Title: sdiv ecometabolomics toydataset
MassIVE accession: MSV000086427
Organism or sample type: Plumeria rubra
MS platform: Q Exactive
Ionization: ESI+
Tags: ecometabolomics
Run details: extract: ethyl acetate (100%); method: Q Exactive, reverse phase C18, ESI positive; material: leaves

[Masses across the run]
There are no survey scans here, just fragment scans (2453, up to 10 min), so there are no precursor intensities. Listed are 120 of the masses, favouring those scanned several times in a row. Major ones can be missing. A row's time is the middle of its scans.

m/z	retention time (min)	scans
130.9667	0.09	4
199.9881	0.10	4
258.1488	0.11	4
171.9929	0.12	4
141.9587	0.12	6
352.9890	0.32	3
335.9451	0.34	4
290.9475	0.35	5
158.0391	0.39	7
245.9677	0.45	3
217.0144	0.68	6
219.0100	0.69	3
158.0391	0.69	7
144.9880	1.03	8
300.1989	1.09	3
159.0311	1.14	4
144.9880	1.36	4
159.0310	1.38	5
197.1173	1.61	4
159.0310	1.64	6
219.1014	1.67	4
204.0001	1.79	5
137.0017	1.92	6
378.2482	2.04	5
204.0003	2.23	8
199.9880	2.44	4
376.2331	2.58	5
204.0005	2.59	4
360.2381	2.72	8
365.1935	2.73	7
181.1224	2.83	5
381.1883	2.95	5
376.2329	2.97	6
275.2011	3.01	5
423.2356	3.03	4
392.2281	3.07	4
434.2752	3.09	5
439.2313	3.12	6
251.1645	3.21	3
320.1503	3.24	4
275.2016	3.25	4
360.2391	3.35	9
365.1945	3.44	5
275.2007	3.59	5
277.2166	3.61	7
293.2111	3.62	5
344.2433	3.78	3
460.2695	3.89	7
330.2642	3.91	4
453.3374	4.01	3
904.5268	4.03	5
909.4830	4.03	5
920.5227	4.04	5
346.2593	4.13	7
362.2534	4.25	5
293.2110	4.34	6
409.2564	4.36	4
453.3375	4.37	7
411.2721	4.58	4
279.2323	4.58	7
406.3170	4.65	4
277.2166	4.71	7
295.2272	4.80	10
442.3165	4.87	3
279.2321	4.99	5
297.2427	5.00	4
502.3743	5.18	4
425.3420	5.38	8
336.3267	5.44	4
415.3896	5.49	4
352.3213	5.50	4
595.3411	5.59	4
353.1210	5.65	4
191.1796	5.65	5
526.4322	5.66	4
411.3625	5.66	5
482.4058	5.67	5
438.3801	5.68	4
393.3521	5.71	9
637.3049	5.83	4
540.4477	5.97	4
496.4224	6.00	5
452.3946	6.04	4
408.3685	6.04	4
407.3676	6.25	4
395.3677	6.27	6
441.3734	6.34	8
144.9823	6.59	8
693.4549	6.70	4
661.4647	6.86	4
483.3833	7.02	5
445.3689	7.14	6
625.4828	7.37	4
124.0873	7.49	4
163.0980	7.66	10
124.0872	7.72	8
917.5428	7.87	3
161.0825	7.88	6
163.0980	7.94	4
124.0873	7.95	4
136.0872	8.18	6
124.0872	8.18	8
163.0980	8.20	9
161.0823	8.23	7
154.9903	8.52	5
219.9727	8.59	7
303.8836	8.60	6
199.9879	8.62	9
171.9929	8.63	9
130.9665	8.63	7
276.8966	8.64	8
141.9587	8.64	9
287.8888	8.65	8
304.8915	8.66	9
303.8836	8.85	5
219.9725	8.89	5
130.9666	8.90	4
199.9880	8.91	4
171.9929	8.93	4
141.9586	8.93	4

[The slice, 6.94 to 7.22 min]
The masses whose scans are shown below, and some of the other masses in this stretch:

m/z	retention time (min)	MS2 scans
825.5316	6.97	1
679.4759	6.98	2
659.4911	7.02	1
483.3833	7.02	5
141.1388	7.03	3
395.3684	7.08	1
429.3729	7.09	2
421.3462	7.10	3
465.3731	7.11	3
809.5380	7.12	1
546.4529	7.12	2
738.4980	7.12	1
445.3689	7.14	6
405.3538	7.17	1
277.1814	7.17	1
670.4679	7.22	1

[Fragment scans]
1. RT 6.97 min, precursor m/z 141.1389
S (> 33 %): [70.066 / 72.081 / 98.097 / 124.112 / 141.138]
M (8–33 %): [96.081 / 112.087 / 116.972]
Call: Likely formula C8H16N2 ([M+H]+, ion C8H17N2+).
Peaks:
- 141.138 = C8H17N2+ precursor
- 124.112 = C8H14N+ (loss of NH3)
- 98.097 = C6H12N+ (loss of C2H5N)
- 96.081 = C6H10N+ (loss of C2H7N)
- 72.081 = C4H10N+ (loss of C4H7N)
- 70.066 = C4H8N+ (loss of C4H9N)

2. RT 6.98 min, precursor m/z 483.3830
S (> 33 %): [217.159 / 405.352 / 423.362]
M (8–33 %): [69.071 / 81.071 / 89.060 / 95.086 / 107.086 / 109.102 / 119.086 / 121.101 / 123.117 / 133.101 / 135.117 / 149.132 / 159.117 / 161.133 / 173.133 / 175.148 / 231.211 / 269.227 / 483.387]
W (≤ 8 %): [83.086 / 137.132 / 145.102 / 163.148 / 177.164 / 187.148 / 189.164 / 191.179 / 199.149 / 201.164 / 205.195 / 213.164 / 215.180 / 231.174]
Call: Likely formula C32H50O3 ([M+H]+, ion C32H51O3+). Likely class: Prenol lipids.
Peaks:
- 483.387 = C32H51O3+ precursor
- 423.362 = C30H47O+ (loss of C2H4O2)
- 405.352 = C30H45+ (loss of C2H6O3)
- 269.227 = C20H29+
- 231.211 = C17H27+
- 231.174 = C16H23O+
- 217.159 = C15H21O+
- 215.180 = C16H23+
- 213.164 = C16H21+
- 205.195 = C15H25+
- 201.164 = C15H21+
- 199.149 = C15H19+
- 191.179 = C14H23+
- 189.164 = C14H21+
- 187.148 = C14H19+
- 177.164 = C13H21+
- 175.148 = C13H19+
- 173.133 = C13H17+
- 163.148 = C12H19+
- 161.133 = C12H17+
- 159.117 = C12H15+
- 149.132 = C11H17+
- 145.102 = C11H13+
- 137.132 = C10H17+
- 135.117 = C10H15+
- 133.101 = C10H13+
- 123.117 = C9H15+
- 121.101 = C9H13+
- 119.086 = C9H11+
- 109.102 = C8H13+
- 107.086 = C8H11+
- 95.086 = C7H11+
- 83.086 = C6H11+
- 81.071 = C6H9+
- 69.071 = C5H9+

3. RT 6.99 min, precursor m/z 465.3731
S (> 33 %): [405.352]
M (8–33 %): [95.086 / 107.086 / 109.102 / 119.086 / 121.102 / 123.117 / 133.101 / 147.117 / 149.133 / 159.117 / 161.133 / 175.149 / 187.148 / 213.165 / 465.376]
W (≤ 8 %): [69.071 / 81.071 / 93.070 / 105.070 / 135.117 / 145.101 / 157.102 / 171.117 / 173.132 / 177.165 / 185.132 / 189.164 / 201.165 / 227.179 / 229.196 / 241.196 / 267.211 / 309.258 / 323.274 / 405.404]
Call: Appears at about the same time as scan 2, and together they fit one molecule, C32H50O3, as [M+H]+ there and [M+H-H2O]+ here. So this ion is probably C32H49O2+.
Peaks:
- 465.376 = C32H49O2+ precursor
- 405.352 = C30H45+ (loss of C2H4O2)
- 309.258 = C23H33+
- 267.211 = C20H27+
- 213.165 = C16H21+
- 201.165 = C15H21+
- 189.164 = C14H21+
- 187.148 = C14H19+
- 175.149 = C13H19+
- 173.132 = C13H17+
- 161.133 = C12H17+
- 159.117 = C12H15+
- 149.133 = C11H17+
- 147.117 = C11H15+
- 145.101 = C11H13+
- 135.117 = C10H15+
- 133.101 = C10H13+
- 123.117 = C9H15+
- 121.102 = C9H13+
- 119.086 = C9H11+
- 109.102 = C8H13+
- 107.086 = C8H11+
- 95.086 = C7H11+
- 93.070 = C7H9+
- 81.071 = C6H9+
- 69.071 = C5H9+

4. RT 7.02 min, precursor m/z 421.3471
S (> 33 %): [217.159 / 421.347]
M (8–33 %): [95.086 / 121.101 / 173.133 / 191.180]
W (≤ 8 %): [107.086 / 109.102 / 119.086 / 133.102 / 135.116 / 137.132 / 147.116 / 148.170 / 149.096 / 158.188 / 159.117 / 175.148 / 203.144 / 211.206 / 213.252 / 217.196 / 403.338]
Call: Composition C30H45O+; not identified further.
Peaks:
- 421.347 = C30H45O+ precursor
- 403.338 = C30H43+ (loss of H2O)
- 217.196 = C16H25+
- 217.159 = C15H21O+
- 211.206 = C14H27O+
- 203.144 = C14H19O+
- 191.180 = C14H23+
- 175.148 = C13H19+
- 173.133 = C13H17+
- 159.117 = C12H15+
- 149.096 = C10H13O+
- 147.116 = C11H15+
- 137.132 = C10H17+
- 135.116 = C10H15+
- 133.102 = C10H13+
- 121.101 = C9H13+
- 119.086 = C9H11+
- 109.102 = C8H13+
- 107.086 = C8H11+
- 95.086 = C7H11+

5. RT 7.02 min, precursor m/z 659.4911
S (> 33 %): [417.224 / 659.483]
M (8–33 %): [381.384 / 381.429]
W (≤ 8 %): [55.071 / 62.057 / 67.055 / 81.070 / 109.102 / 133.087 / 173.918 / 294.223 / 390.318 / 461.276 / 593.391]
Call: Fragments with one fitting formula: 133.087 C6H13O3+, 109.102 C8H13+, 81.070 C6H9+, 67.055 C5H7+. Possible markers: 133.087 (polyethylene glycol unit). No formula scored well. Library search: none.

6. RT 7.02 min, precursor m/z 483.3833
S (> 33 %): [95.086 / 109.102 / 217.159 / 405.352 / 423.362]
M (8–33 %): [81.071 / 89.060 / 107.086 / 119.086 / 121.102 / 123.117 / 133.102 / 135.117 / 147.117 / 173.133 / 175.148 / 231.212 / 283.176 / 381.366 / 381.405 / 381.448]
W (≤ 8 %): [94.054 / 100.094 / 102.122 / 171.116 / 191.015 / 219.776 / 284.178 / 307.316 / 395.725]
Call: Composition C32H51O3+; not identified further. Likely class: Prenol lipids.
Peaks:
- 423.362 = C30H47O+ (loss of C2H4O2)
- 405.352 = C30H45+ (loss of C2H6O3)
- 231.212 = C17H27+
- 217.159 = C15H21O+
- 175.148 = C13H19+
- 173.133 = C13H17+
- 171.116 = C13H15+
- 147.117 = C11H15+
- 135.117 = C10H15+
- 133.102 = C10H13+
- 123.117 = C9H15+
- 121.102 = C9H13+
- 119.086 = C9H11+
- 109.102 = C8H13+
- 107.086 = C8H11+
- 95.086 = C7H11+
- 81.071 = C6H9+

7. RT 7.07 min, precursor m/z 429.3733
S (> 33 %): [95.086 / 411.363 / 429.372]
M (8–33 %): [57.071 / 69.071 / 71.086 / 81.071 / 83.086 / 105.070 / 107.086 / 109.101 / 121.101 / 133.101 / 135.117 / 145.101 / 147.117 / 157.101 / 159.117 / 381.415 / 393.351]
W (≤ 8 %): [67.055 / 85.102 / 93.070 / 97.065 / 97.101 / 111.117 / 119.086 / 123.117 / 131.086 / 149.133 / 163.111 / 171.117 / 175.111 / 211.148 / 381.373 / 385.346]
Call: Tentatively CCC(CCC(C)C1CCC2C3C(=O)C=C4CC(O)CCC4(C)C3CCC12C)C(C)C or a related isomer (C29H48O2, [M+H]+). Likely class: Steroids and steroid derivatives.
Chance of each structure for C29H48O2 [M+H]+:
- CCC(CCC(C)C1CCC2C3C(=O)C=C4CC(O)CCC4(C)C3CCC12C)C(C)C 0.46
- Stigmastane-3,6-dione, CCC(CCC(C)C1CCC2C3CC(=O)C4CC(=O)CCC4(C)C3CCC12C)C(C)C 0.08
- CCC(CCC(C)C1CCC2C3C(C=O)=C4CC(O)CCC4(C)C3CCC12C)C(C)C 0.04
- CCC(CCC(C)C1CCC2C3C(=O)C(=O)C4CCCCC4(C)C3CCC12C)C(C)C 0.03
- something else 0.39
Peaks:
- 429.372 = C29H49O2+ precursor
- 411.363 = C29H47O+ (loss of H2O)
- 393.351 = C29H45+ (loss of 2 H2O)
- 385.346 = C27H45O+ (loss of C2H4O)
- 211.148 = C16H19+
- 175.111 = C12H15O+
- 171.117 = C13H15+
- 163.111 = C11H15O+
- 159.117 = C12H15+
- 157.101 = C12H13+
- 149.133 = C11H17+
- 147.117 = C11H15+
- 145.101 = C11H13+
- 135.117 = C10H15+
- 133.101 = C10H13+
- 131.086 = C10H11+
- 123.117 = C9H15+
- 121.101 = C9H13+
- 119.086 = C9H11+
- 111.117 = C8H15+
- 109.101 = C8H13+
- 107.086 = C8H11+
- 105.070 = C8H9+
- 97.101 = C7H13+
- 97.065 = C6H9O+
- 95.086 = C7H11+
- 93.070 = C7H9+
- 85.102 = C6H13+
- 83.086 = C6H11+
- 81.071 = C6H9+
- 71.086 = C5H11+
- 69.071 = C5H9+
- 67.055 = C5H7+
- 57.071 = C4H9+

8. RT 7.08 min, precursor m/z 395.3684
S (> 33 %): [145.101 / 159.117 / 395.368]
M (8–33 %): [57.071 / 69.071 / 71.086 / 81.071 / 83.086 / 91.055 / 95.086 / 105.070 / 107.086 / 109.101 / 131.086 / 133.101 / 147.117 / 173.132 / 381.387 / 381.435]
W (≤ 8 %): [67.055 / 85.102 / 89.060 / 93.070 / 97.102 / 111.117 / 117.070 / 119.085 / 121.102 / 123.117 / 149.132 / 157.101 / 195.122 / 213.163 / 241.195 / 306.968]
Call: Likely formula C29H50O2 ([M+H-2H2O]+, ion C29H47+). Likely class: Steroids and steroid derivatives.
Peaks:
- 395.368 = C29H47+ precursor
- 241.195 = C18H25+
- 173.132 = C13H17+
- 159.117 = C12H15+
- 157.101 = C12H13+
- 147.117 = C11H15+
- 145.101 = C11H13+
- 133.101 = C10H13+
- 131.086 = C10H11+
- 123.117 = C9H15+
- 121.102 = C9H13+
- 119.085 = C9H11+
- 117.070 = C9H9+
- 111.117 = C8H15+
- 109.101 = C8H13+
- 107.086 = C8H11+
- 105.070 = C8H9+
- 97.102 = C7H13+
- 95.086 = C7H11+
- 93.070 = C7H9+
- 91.055 = C7H7+
- 85.102 = C6H13+
- 83.086 = C6H11+
- 81.071 = C6H9+
- 71.086 = C5H11+
- 69.071 = C5H9+
- 67.055 = C5H7+
- 57.071 = C4H9+

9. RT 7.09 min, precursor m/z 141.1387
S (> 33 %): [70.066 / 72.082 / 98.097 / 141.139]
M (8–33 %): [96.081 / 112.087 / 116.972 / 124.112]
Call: Likely formula C8H16N2 ([M+H]+, ion C8H17N2+).
Peaks:
- 141.139 = C8H17N2+ precursor
- 124.112 = C8H14N+ (loss of NH3)
- 98.097 = C6H12N+ (loss of C2H5N)
- 96.081 = C6H10N+ (loss of C2H7N)
- 72.082 = C4H10N+ (loss of C4H7N)
- 70.066 = C4H8N+ (loss of C4H9N)

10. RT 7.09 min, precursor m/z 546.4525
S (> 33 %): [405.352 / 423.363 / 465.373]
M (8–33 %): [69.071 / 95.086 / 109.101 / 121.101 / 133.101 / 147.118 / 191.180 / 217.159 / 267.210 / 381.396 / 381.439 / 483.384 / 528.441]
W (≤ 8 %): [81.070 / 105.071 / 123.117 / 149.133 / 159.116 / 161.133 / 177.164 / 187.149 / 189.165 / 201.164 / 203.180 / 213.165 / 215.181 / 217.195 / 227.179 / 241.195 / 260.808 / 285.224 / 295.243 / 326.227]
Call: Likely formula C34H56O4 ([M+NH4]+, ion C34H60NO4+).
Peaks:
- 528.441 = C34H58NO3+ (loss of H2O)
- 483.384 = C32H51O3+
- 465.373 = C32H49O2+
- 295.243 = C22H31+
- 267.210 = C20H27+
- 241.195 = C18H25+
- 227.179 = C17H23+
- 217.195 = C16H25+
- 217.159 = C15H21O+
- 215.181 = C16H23+
- 213.165 = C16H21+
- 203.180 = C15H23+
- 201.164 = C15H21+
- 191.180 = C14H23+
- 189.165 = C14H21+
- 187.149 = C14H19+
- 177.164 = C13H21+
- 161.133 = C12H17+
- 149.133 = C11H17+
- 147.118 = C11H15+
- 133.101 = C10H13+
- 123.117 = C9H15+
- 121.101 = C9H13+
- 109.101 = C8H13+
- 105.071 = C8H9+
- 95.086 = C7H11+
- 81.070 = C6H9+
- 69.071 = C5H9+

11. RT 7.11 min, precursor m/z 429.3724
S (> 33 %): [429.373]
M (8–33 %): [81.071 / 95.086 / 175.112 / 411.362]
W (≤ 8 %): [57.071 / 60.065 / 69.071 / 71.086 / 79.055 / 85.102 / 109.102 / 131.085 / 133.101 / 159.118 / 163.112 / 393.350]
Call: Composition C29H49O2+; not identified further.
Peaks:
- 429.373 = C29H49O2+ precursor
- 411.362 = C29H47O+ (loss of H2O)
- 393.350 = C29H45+ (loss of 2 H2O)
- 175.112 = C12H15O+
- 163.112 = C11H15O+
- 159.118 = C12H15+
- 133.101 = C10H13+
- 131.085 = C10H11+
- 109.102 = C8H13+
- 95.086 = C7H11+
- 85.102 = C6H13+
- 81.071 = C6H9+
- 79.055 = C6H7+
- 71.086 = C5H11+
- 69.071 = C5H9+
- 57.071 = C4H9+

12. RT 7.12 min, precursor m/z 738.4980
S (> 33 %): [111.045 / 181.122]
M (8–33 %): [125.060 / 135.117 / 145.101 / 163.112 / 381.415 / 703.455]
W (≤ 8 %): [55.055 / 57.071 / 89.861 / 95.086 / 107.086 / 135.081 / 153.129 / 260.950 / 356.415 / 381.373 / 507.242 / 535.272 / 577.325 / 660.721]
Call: Fragments with one fitting formula: 145.101 C11H13+, 135.117 C10H15+, 111.045 C6H7O2+, 107.086 C8H11+. Tentative formulas, best first: C37H72NO13+, score 0.24. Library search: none.

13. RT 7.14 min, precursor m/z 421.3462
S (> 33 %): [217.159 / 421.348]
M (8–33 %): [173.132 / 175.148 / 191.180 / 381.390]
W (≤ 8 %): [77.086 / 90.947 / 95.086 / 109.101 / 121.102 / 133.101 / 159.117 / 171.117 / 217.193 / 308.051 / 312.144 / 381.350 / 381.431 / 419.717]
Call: Composition C30H45O+; not identified further. Likely class: Prenol lipids.
Peaks:
- 421.348 = C30H45O+ precursor
- 217.159 = C15H21O+
- 191.180 = C14H23+
- 175.148 = C13H19+
- 173.132 = C13H17+
- 171.117 = C13H15+
- 159.117 = C12H15+
- 133.101 = C10H13+
- 121.102 = C9H13+
- 109.101 = C8H13+
- 95.086 = C7H11+

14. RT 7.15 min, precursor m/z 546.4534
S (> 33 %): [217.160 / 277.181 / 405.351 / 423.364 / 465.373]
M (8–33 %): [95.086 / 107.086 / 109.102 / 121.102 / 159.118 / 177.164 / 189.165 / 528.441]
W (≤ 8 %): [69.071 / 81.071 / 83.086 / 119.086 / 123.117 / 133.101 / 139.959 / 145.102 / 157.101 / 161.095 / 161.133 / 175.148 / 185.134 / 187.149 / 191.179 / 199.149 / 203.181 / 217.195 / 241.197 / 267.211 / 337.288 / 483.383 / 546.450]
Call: Composition C34H60NO4+; not identified further.
Peaks:
- 546.450 = C34H60NO4+ precursor
- 528.441 = C34H58NO3+ (loss of H2O)
- 483.383 = C32H51O3+
- 465.373 = C32H49O2+
- 277.181 = C17H25O3+
- 267.211 = C20H27+
- 217.195 = C16H25+
- 217.160 = C15H21O+
- 203.181 = C15H23+
- 199.149 = C15H19+
- 191.179 = C14H23+
- 189.165 = C14H21+
- 187.149 = C14H19+
- 185.134 = C14H17+
- 177.164 = C13H21+
- 175.148 = C13H19+
- 161.133 = C12H17+
- 159.118 = C12H15+
- 145.102 = C11H13+
- 133.101 = C10H13+
- 123.117 = C9H15+
- 121.102 = C9H13+
- 119.086 = C9H11+
- 109.102 = C8H13+
- 107.086 = C8H11+
- 95.086 = C7H11+
- 83.086 = C6H11+
- 81.071 = C6H9+
- 69.071 = C5H9+

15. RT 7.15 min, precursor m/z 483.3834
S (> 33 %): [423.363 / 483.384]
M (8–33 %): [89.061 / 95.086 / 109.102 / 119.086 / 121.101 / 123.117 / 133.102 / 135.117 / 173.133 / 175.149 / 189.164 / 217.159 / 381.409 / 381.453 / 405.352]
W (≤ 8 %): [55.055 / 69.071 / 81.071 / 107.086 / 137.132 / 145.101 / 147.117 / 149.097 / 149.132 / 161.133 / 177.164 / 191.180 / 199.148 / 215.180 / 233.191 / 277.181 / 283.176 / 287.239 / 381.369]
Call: Composition C32H51O3+; not identified further. Likely class: Prenol lipids.
Peaks:
- 483.384 = C32H51O3+ precursor
- 423.363 = C30H47O+ (loss of C2H4O2)
- 405.352 = C30H45+ (loss of C2H6O3)
- 287.239 = C20H31O+
- 277.181 = C17H25O3+
- 233.191 = C16H25O+
- 217.159 = C15H21O+
- 215.180 = C16H23+
- 199.148 = C15H19+
- 191.180 = C14H23+
- 189.164 = C14H21+
- 177.164 = C13H21+
- 175.149 = C13H19+
- 173.133 = C13H17+
- 161.133 = C12H17+
- 149.132 = C11H17+
- 149.097 = C10H13O+
- 147.117 = C11H15+
- 145.101 = C11H13+
- 137.132 = C10H17+
- 135.117 = C10H15+
- 133.102 = C10H13+
- 123.117 = C9H15+
- 121.101 = C9H13+
- 119.086 = C9H11+
- 109.102 = C8H13+
- 107.086 = C8H11+
- 95.086 = C7H11+
- 81.071 = C6H9+
- 69.071 = C5H9+
- 55.055 = C4H7+

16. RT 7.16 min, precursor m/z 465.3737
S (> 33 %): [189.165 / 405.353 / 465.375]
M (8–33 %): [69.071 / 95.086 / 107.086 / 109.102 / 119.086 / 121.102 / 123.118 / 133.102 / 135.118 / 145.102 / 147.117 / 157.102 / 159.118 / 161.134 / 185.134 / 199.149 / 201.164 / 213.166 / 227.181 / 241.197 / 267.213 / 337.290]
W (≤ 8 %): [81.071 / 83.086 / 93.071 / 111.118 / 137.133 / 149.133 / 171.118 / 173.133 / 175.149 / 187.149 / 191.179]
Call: Appears at about the same time as scan 2, and the two masses fit one molecule, C32H50O3, as [M+H]+ there and [M+H-H2O]+ here. The ion is then C32H49O2+.
Peaks:
- 465.375 = C32H49O2+ precursor
- 405.353 = C30H45+ (loss of C2H4O2)
- 337.290 = C25H37+
- 267.213 = C20H27+
- 241.197 = C18H25+
- 227.181 = C17H23+
- 201.164 = C15H21+
- 199.149 = C15H19+
- 191.179 = C14H23+
- 189.165 = C14H21+
- 187.149 = C14H19+
- 185.134 = C14H17+
- 175.149 = C13H19+
- 173.133 = C13H17+
- 171.118 = C13H15+
- 161.134 = C12H17+
- 159.118 = C12H15+
- 157.102 = C12H13+
- 149.133 = C11H17+
- 147.117 = C11H15+
- 145.102 = C11H13+
- 137.133 = C10H17+
- 135.118 = C10H15+
- 133.102 = C10H13+
- 123.118 = C9H15+
- 121.102 = C9H13+
- 119.086 = C9H11+
- 109.102 = C8H13+
- 107.086 = C8H11+
- 95.086 = C7H11+
- 93.071 = C7H9+
- 83.086 = C6H11+
- 81.071 = C6H9+
- 69.071 = C5H9+

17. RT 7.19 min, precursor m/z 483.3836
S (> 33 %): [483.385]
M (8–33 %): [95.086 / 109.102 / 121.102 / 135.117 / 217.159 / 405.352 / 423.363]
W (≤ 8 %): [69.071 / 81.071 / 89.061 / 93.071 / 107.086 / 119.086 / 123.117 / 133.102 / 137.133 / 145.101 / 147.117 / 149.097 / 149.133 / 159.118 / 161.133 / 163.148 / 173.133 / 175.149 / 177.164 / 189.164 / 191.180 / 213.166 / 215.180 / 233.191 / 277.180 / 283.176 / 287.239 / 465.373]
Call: Likely formula C32H50O3 ([M+H]+, ion C32H51O3+). Likely class: Prenol lipids.
Peaks:
- 483.385 = C32H51O3+ precursor
- 465.373 = C32H49O2+ (loss of H2O)
- 423.363 = C30H47O+ (loss of C2H4O2)
- 405.352 = C30H45+ (loss of C2H6O3)
- 287.239 = C20H31O+
- 277.180 = C17H25O3+
- 233.191 = C16H25O+
- 217.159 = C15H21O+
- 215.180 = C16H23+
- 191.180 = C14H23+
- 189.164 = C14H21+
- 177.164 = C13H21+
- 175.149 = C13H19+
- 173.133 = C13H17+
- 163.148 = C12H19+
- 161.133 = C12H17+
- 159.118 = C12H15+
- 149.133 = C11H17+
- 149.097 = C10H13O+
- 147.117 = C11H15+
- 145.101 = C11H13+
- 137.133 = C10H17+
- 135.117 = C10H15+
- 133.102 = C10H13+
- 123.117 = C9H15+
- 121.102 = C9H13+
- 119.086 = C9H11+
- 109.102 = C8H13+
- 107.086 = C8H11+
- 95.086 = C7H11+
- 93.071 = C7H9+
- 81.071 = C6H9+
- 69.071 = C5H9+

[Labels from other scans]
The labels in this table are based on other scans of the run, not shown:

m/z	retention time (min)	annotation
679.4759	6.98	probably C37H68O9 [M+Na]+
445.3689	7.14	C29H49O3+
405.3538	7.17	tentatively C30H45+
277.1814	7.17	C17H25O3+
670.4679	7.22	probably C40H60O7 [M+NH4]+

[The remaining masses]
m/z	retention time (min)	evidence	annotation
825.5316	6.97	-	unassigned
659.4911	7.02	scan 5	unassigned
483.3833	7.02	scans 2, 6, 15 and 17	probably C32H50O3 [M+H]+
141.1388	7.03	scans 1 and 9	probably C8H16N2 [M+H]+
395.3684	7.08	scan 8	probably C29H50O2 [M+H-2H2O]+
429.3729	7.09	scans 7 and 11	tentatively CCC(CCC(C)C1CCC2C3C(=O)C=C4CC(O)CCC4(C)C3CCC12C)C(C)C or an isomer, C29H48O2 [M+H]+
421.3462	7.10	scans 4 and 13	C30H45O+
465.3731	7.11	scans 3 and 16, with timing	probably [M+H-H2O]+ of the molecule that gives 483.3833 (C32H50O3)
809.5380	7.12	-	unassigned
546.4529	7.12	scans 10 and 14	probably C34H56O4 [M+NH4]+
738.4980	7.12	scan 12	unassigned

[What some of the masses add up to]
- At 7.02 min, 2 masses probably come from one molecule, C32H50O3: 483.3833 [M+H]+ and 465.3731 [M+H-H2O]+.